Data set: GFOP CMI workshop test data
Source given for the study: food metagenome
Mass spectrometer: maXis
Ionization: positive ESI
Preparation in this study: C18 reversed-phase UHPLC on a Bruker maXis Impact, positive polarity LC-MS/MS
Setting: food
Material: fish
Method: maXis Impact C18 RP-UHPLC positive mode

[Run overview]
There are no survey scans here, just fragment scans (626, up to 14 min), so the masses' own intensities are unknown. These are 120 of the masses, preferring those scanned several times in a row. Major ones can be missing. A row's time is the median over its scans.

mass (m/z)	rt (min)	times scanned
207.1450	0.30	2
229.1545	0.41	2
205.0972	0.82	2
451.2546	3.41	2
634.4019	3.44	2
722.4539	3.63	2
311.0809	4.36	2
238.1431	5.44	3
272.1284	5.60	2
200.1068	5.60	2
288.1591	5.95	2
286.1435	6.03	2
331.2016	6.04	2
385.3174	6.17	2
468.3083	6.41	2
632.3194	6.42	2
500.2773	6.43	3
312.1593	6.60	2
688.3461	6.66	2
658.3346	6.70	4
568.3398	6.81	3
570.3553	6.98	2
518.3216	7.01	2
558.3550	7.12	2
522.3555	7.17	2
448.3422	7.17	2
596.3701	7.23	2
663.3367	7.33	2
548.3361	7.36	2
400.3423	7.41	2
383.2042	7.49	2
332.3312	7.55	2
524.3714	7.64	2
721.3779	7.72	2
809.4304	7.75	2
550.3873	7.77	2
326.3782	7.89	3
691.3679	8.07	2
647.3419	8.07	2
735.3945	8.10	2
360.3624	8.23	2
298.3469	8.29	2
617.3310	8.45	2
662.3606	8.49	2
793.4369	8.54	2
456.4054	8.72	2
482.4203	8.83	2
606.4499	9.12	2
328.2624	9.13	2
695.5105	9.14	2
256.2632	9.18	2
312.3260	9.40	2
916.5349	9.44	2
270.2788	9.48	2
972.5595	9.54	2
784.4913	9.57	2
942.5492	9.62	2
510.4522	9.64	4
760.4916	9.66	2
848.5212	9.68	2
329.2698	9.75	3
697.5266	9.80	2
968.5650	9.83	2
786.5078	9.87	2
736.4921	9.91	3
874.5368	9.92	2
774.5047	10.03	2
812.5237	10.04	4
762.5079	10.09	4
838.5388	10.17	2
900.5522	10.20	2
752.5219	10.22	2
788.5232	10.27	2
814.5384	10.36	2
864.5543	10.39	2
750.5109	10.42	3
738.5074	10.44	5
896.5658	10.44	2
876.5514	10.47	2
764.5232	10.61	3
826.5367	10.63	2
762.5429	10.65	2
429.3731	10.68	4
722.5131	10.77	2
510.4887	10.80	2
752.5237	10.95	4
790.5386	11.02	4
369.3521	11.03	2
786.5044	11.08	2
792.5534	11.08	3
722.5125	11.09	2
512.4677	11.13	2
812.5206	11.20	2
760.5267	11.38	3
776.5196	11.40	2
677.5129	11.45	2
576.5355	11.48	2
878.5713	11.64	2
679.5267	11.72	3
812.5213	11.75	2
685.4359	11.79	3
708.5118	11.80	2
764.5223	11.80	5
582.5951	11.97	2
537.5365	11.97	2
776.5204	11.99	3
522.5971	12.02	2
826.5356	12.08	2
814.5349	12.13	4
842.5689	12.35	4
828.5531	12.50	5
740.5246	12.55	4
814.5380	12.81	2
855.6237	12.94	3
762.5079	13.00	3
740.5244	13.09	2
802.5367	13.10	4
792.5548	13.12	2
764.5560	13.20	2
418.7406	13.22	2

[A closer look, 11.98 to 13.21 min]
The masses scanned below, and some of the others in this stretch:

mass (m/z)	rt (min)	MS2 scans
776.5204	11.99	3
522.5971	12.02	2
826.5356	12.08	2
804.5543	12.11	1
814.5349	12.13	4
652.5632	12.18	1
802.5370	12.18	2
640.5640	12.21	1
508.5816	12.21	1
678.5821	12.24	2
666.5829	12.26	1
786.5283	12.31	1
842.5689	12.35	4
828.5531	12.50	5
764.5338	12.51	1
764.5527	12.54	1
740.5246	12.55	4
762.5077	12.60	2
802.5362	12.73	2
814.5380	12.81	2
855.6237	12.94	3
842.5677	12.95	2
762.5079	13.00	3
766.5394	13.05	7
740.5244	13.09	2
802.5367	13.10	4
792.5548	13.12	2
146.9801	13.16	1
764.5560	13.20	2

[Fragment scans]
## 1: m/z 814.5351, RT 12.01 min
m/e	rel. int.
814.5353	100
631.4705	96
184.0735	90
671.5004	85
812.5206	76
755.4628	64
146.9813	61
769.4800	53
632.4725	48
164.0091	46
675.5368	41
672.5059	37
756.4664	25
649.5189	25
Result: Tentative composition C45H78NNaO8P+.
Annotated peaks:
  m/z 146.9813 C2H5NaO4P+
  m/z 164.0091 C2H8NNaO4P+
  m/z 675.5368 C41H74NO4P+•
  m/z 755.4628 C42H69NaO8P+ loss of C3H9N
  m/z 769.4800 C43H71NaO8P+ loss of C2H7N
  m/z 814.5353 precursor

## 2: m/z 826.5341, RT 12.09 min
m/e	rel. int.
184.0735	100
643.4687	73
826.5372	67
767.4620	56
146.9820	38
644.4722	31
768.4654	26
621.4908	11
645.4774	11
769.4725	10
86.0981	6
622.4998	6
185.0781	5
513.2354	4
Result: The ion is C46H78NNaO8P+. Another ion of the same compound would help confirm this.
Annotated peaks:
  m/z 146.9820 C2H5NaO4P+
  m/z 622.4998 C44H64NO+
  m/z 767.4620 C43H69NaO8P+ loss of C3H9N

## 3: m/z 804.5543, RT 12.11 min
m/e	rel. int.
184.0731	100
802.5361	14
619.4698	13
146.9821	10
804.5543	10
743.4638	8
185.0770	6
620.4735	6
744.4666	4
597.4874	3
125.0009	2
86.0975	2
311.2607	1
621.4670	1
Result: Likely the lipid PC 38:7 (C46H78NO8P, [M+H]+).
Annotated peaks:
  m/z 619.4698 C34H68O7P+
  m/z 804.5543 precursor

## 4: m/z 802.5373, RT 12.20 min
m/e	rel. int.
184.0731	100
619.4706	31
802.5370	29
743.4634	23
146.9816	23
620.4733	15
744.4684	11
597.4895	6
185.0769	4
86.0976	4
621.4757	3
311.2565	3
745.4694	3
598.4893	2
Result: The ion is C44H78NNaO8P+.
Annotated peaks:
  m/z 146.9816 C2H5NaO4P+
  m/z 597.4895 C39H65O4+
  m/z 743.4634 C41H69NaO8P+ loss of C3H9N
  m/z 802.5370 precursor

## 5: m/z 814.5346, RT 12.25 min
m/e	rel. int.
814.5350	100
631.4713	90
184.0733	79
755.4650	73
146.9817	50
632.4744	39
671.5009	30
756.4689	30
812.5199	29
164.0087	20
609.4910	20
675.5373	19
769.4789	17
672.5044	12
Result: Tentative composition C45H78NNaO8P+. Class: Glycerophospholipids.
Annotated peaks:
  m/z 146.9817 C2H5NaO4P+
  m/z 164.0087 C2H8NNaO4P+
  m/z 609.4910 C43H63NO+•
  m/z 675.5373 C41H74NO4P+•
  m/z 755.4650 C42H69NaO8P+ loss of C3H9N
  m/z 769.4789 C43H71NaO8P+ loss of C2H7N
  m/z 814.5350 precursor

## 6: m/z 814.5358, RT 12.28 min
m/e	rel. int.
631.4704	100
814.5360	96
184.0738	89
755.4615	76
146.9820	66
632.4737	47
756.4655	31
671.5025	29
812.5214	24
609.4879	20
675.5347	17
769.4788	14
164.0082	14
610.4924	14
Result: Tentative composition C45H78NNaO8P+.
Annotated peaks:
  m/z 146.9820 C2H5NaO4P+
  m/z 164.0082 C2H8NNaO4P+
  m/z 610.4924 C34H70NNaO4P+
  m/z 755.4615 C42H69NaO8P+ loss of C3H9N
  m/z 769.4788 C43H71NaO8P+ loss of C2H7N
  m/z 814.5360 precursor

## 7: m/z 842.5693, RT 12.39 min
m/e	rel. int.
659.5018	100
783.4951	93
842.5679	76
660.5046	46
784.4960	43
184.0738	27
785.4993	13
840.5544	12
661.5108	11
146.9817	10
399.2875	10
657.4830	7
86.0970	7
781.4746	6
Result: Mass differences fit C3H9N to 783.4951. By mass alone: 86.0970 C5H12N+.

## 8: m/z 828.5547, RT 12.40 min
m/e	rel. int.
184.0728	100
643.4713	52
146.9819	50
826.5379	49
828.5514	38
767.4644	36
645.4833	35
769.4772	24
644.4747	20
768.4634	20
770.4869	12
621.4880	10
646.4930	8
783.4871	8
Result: Tentative composition C48H79NO8P+. The call may need more than this one scan.

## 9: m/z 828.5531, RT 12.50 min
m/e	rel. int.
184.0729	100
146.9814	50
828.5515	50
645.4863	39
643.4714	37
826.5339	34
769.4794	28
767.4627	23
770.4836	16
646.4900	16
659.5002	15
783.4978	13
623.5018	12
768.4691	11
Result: Mass differences fit C2H7N to 783.4978, C3H9N to 769.4794.

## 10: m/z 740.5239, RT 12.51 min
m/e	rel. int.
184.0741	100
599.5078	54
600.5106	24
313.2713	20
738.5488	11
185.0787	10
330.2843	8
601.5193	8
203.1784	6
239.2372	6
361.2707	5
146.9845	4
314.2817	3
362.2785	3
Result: The ion is C41H75NO8P+. Class: Glycerophospholipids. A better scan would help confirm this.
Annotated peaks:
  m/z 146.9845 C4H4O4P+
  m/z 239.2372 C16H31O+
  m/z 601.5193 C39H69O4+

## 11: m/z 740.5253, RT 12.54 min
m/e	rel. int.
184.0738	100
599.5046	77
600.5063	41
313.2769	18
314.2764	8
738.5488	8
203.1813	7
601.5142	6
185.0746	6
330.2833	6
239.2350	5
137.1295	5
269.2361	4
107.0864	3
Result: The ion is C41H75NO8P+.
Annotated peaks:
  m/z 313.2769 C22H35N+•
  m/z 599.5046 C39H67O4+

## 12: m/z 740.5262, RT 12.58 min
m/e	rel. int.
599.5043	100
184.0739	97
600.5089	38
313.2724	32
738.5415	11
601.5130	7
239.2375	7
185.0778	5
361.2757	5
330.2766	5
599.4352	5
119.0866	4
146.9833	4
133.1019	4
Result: The ion is C41H75NO8P+.
Annotated peaks:
  m/z 239.2375 C16H31O+
  m/z 599.5043 C39H67O4+

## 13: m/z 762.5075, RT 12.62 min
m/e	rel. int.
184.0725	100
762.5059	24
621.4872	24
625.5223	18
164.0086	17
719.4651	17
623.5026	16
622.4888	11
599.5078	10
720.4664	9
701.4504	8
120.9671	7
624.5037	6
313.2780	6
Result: Tentative composition C41H74NNaO8P+. Class: Glycerophospholipids.
Annotated peaks:
  m/z 164.0086 C2H8NNaO4P+
  m/z 701.4504 C39H67NaO7P+ loss of C2H7NO
  m/z 719.4651 C39H69NaO8P+ loss of C2H5N
  m/z 762.5059 precursor

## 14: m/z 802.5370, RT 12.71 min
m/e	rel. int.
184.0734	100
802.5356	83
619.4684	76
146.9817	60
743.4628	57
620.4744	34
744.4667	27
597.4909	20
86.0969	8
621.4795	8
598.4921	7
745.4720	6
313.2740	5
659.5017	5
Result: The ion is C44H78NNaO8P+.
Annotated peaks:
  m/z 86.0969 C5H12N+
  m/z 146.9817 C2H5NaO4P+
  m/z 313.2740 C19H37O3+
  m/z 597.4909 C42H63NO+•
  m/z 743.4628 C41H69NaO8P+ loss of C3H9N
  m/z 802.5356 precursor

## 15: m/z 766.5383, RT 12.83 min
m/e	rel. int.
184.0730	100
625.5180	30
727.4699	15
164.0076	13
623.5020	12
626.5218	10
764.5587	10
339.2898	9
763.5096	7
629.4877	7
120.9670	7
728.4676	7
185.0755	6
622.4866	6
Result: The ion is C43H77NO8P+. Class: Glycerophospholipids.
Annotated peaks:
  m/z 339.2898 C21H39O3+

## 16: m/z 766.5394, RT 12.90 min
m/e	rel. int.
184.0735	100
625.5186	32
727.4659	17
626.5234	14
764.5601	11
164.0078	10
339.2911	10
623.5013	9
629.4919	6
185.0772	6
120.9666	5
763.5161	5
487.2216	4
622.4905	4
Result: The ion is C43H77NO8P+.
Annotated peaks:
  m/z 623.5013 C34H72O7P+
  m/z 625.5186 C41H69O4+
  m/z 629.4919 C36H70O6P+

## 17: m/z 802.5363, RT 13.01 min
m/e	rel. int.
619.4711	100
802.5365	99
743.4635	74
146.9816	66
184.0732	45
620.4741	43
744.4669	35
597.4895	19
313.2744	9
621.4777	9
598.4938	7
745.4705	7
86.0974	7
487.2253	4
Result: Lipid PC 36:5 (C44H78NO8P, [M+Na]+); chains and positions are not fixed.
Annotated peaks:
  m/z 86.0974 C5H12N+
  m/z 146.9816 C2H5NaO4P+
  m/z 313.2744 C19H37O3+
  m/z 597.4895 C39H65O4+
  m/z 743.4635 C41H69NaO8P+ loss of C3H9N
  m/z 802.5365 precursor

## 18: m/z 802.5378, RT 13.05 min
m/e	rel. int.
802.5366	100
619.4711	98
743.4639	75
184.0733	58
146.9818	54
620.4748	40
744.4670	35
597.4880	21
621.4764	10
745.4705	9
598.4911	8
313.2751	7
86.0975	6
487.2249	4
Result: Lipid PC 36:5 (C44H78NO8P, [M+Na]+); chains and positions are not fixed.
Annotated peaks:
  m/z 146.9818 C2H5NaO4P+
  m/z 313.2751 C19H37O3+
  m/z 743.4639 C41H69NaO8P+ loss of C3H9N
  m/z 802.5366 precursor

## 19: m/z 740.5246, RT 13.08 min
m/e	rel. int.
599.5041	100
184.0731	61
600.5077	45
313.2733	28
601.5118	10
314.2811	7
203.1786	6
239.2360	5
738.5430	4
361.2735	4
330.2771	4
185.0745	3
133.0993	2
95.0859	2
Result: The ion is C41H75NO8P+. Class: Glycerophospholipids.
Annotated peaks:
  m/z 203.1786 C15H23+
  m/z 313.2733 C19H37O3+
  m/z 361.2735 C23H37O3+
  m/z 599.5041 C39H67O4+

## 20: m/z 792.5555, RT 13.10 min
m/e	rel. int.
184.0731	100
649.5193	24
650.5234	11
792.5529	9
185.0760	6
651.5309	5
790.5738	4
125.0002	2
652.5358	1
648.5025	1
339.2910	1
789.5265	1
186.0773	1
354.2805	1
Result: The ion is C45H79NO8P+.

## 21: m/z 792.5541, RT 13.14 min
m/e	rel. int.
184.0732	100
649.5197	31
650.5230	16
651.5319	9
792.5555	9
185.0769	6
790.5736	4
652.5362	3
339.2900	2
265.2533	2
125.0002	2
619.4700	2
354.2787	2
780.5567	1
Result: The ion is C45H79NO8P+.

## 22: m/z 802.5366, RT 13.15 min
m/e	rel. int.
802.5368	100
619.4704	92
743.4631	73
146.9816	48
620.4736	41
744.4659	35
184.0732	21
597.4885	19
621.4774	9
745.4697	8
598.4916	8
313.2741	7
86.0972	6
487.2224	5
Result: Ion C44H78NNaO8P+, likely [M+Na]+ of C44H78NO8P; structure open.
Annotated peaks:
  m/z 86.0972 C5H12N+
  m/z 146.9816 C2H5NaO4P+
  m/z 313.2741 C19H37O3+
  m/z 487.2224 C25H37NaO6P+
  m/z 597.4885 C39H65O4+
  m/z 743.4631 C41H69NaO8P+ loss of C3H9N
  m/z 802.5368 precursor

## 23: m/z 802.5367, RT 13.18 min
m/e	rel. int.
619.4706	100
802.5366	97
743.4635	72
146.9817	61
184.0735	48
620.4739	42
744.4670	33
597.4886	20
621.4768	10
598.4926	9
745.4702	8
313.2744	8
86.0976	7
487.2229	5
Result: Lipid PC 36:5 (C44H78NO8P, [M+Na]+); chains and positions are not fixed.
Annotated peaks:
  m/z 146.9817 C2H5NaO4P+
  m/z 313.2744 C19H37O3+
  m/z 487.2229 C25H37NaO6P+
  m/z 597.4886 C39H65O4+
  m/z 743.4635 C41H69NaO8P+ loss of C3H9N
  m/z 802.5366 precursor

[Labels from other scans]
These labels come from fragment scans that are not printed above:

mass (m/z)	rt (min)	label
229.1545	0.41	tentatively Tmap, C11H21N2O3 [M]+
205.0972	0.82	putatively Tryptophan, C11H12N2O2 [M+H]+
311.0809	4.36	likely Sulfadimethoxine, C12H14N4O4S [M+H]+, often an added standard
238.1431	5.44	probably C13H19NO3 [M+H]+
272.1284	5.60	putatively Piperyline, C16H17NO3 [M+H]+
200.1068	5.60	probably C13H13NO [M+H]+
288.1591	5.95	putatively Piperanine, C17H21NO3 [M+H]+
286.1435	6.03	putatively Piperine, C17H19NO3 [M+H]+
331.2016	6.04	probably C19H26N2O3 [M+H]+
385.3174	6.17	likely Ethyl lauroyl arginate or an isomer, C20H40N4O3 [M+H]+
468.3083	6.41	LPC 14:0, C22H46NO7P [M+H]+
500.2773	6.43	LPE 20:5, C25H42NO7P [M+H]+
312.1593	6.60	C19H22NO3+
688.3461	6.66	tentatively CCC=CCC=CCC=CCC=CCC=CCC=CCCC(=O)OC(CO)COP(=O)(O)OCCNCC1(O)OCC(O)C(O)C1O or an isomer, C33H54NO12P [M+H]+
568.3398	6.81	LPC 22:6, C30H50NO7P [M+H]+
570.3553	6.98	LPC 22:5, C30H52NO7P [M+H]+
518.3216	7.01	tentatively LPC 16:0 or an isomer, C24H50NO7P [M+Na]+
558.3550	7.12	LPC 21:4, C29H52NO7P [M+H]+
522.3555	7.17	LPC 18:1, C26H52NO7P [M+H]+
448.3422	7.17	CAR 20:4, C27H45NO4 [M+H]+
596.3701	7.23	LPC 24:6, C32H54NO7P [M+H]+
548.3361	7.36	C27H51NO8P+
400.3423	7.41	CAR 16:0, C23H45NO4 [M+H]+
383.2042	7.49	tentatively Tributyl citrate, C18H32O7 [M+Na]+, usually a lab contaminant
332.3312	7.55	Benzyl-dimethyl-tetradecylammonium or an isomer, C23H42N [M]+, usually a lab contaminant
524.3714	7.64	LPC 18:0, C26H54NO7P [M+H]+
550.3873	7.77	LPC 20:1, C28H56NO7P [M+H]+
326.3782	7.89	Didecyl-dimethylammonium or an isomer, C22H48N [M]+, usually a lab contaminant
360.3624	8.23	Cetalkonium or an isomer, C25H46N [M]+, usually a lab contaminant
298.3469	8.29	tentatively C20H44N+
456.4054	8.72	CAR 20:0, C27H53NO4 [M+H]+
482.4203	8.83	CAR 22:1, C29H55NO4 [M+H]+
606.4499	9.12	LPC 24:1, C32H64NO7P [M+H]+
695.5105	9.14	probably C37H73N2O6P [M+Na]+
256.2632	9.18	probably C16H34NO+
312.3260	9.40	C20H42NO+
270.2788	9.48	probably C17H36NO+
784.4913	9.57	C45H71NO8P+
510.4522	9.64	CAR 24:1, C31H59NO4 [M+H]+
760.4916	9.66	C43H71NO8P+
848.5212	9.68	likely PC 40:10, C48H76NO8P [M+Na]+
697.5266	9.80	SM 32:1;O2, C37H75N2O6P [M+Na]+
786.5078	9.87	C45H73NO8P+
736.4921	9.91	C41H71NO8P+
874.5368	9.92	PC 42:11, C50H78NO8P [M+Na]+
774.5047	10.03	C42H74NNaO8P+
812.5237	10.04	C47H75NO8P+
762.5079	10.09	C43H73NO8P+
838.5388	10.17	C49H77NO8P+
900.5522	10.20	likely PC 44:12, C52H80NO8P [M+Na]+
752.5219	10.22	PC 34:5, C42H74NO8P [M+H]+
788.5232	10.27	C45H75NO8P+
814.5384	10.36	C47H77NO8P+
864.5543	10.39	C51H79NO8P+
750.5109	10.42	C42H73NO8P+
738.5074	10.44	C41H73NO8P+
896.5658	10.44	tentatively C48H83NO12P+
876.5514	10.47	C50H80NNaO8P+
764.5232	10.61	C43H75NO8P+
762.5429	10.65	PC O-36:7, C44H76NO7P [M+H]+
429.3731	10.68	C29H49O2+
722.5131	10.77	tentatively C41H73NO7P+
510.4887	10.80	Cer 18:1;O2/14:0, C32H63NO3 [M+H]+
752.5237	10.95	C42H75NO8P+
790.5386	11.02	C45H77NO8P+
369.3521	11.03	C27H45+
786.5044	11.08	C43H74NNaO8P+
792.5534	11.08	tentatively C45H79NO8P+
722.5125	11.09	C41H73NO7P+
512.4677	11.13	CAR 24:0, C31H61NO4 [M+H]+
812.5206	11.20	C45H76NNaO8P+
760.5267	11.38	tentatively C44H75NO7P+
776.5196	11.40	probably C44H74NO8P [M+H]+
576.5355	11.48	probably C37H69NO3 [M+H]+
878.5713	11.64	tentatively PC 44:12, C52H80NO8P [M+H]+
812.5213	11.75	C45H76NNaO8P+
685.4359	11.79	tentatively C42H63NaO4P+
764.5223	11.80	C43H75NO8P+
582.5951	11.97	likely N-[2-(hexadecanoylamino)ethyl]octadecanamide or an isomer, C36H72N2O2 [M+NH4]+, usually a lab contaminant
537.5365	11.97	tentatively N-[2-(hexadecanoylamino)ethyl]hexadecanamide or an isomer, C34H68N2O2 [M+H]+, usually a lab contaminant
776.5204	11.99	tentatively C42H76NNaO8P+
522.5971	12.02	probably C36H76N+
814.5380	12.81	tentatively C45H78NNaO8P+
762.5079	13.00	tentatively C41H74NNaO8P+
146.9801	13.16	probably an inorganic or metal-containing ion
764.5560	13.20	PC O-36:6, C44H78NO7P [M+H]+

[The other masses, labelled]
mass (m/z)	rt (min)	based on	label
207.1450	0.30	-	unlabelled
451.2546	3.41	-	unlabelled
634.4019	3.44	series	likely an ethoxylated polymer, one of a series with steps of C2H4O
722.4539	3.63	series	likely an ethoxylated polymer, one of a series with steps of C2H4O
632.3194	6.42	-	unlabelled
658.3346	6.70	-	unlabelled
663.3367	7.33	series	likely an ethoxylated polymer, one of a series with steps of C2H4O
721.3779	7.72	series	likely an ethoxylated polymer, one of a series with steps of C2H4O
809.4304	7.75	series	likely an ethoxylated polymer, one of a series with steps of C2H4O
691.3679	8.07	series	likely an ethoxylated polymer, one of a series with steps of C2H4O
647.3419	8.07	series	likely an ethoxylated polymer, one of a series with steps of C2H4O
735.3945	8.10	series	likely an ethoxylated polymer, one of a series with steps of C2H4O
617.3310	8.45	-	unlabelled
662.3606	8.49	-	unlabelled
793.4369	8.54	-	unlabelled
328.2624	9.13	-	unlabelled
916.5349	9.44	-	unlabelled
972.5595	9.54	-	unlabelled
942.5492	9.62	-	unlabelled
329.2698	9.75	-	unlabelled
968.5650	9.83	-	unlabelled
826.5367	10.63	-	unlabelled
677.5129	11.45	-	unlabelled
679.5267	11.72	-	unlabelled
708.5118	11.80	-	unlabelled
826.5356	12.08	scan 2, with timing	probably [M+Na]+ of the molecule that gives 804.5543 (likely PC 38:7)
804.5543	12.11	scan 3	likely PC 38:7, C46H78NO8P [M+H]+
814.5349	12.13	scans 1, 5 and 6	tentatively C45H78NNaO8P+
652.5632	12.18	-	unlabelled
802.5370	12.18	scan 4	C44H78NNaO8P+
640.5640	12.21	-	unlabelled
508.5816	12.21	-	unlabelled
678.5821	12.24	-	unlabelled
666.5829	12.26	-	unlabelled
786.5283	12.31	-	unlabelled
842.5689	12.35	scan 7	unlabelled
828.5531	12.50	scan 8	tentatively C48H79NO8P+
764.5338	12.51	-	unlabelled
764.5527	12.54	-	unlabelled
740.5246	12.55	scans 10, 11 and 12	probably C41H75NO8P+
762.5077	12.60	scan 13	tentatively C41H74NNaO8P+
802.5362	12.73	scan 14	C44H78NNaO8P+
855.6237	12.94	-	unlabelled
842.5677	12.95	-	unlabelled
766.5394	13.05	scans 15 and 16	C43H77NO8P+
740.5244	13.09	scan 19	C41H75NO8P+
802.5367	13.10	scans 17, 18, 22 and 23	PC 36:5, C44H78NO8P [M+Na]+
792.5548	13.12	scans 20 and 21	C45H79NO8P+
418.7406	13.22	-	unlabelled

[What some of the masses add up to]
- At 12.11 min, 2 masses probably come from one molecule, likely PC 38:7 (C46H78NO8P): 804.5543 [M+H]+ and 826.5356 [M+Na]+.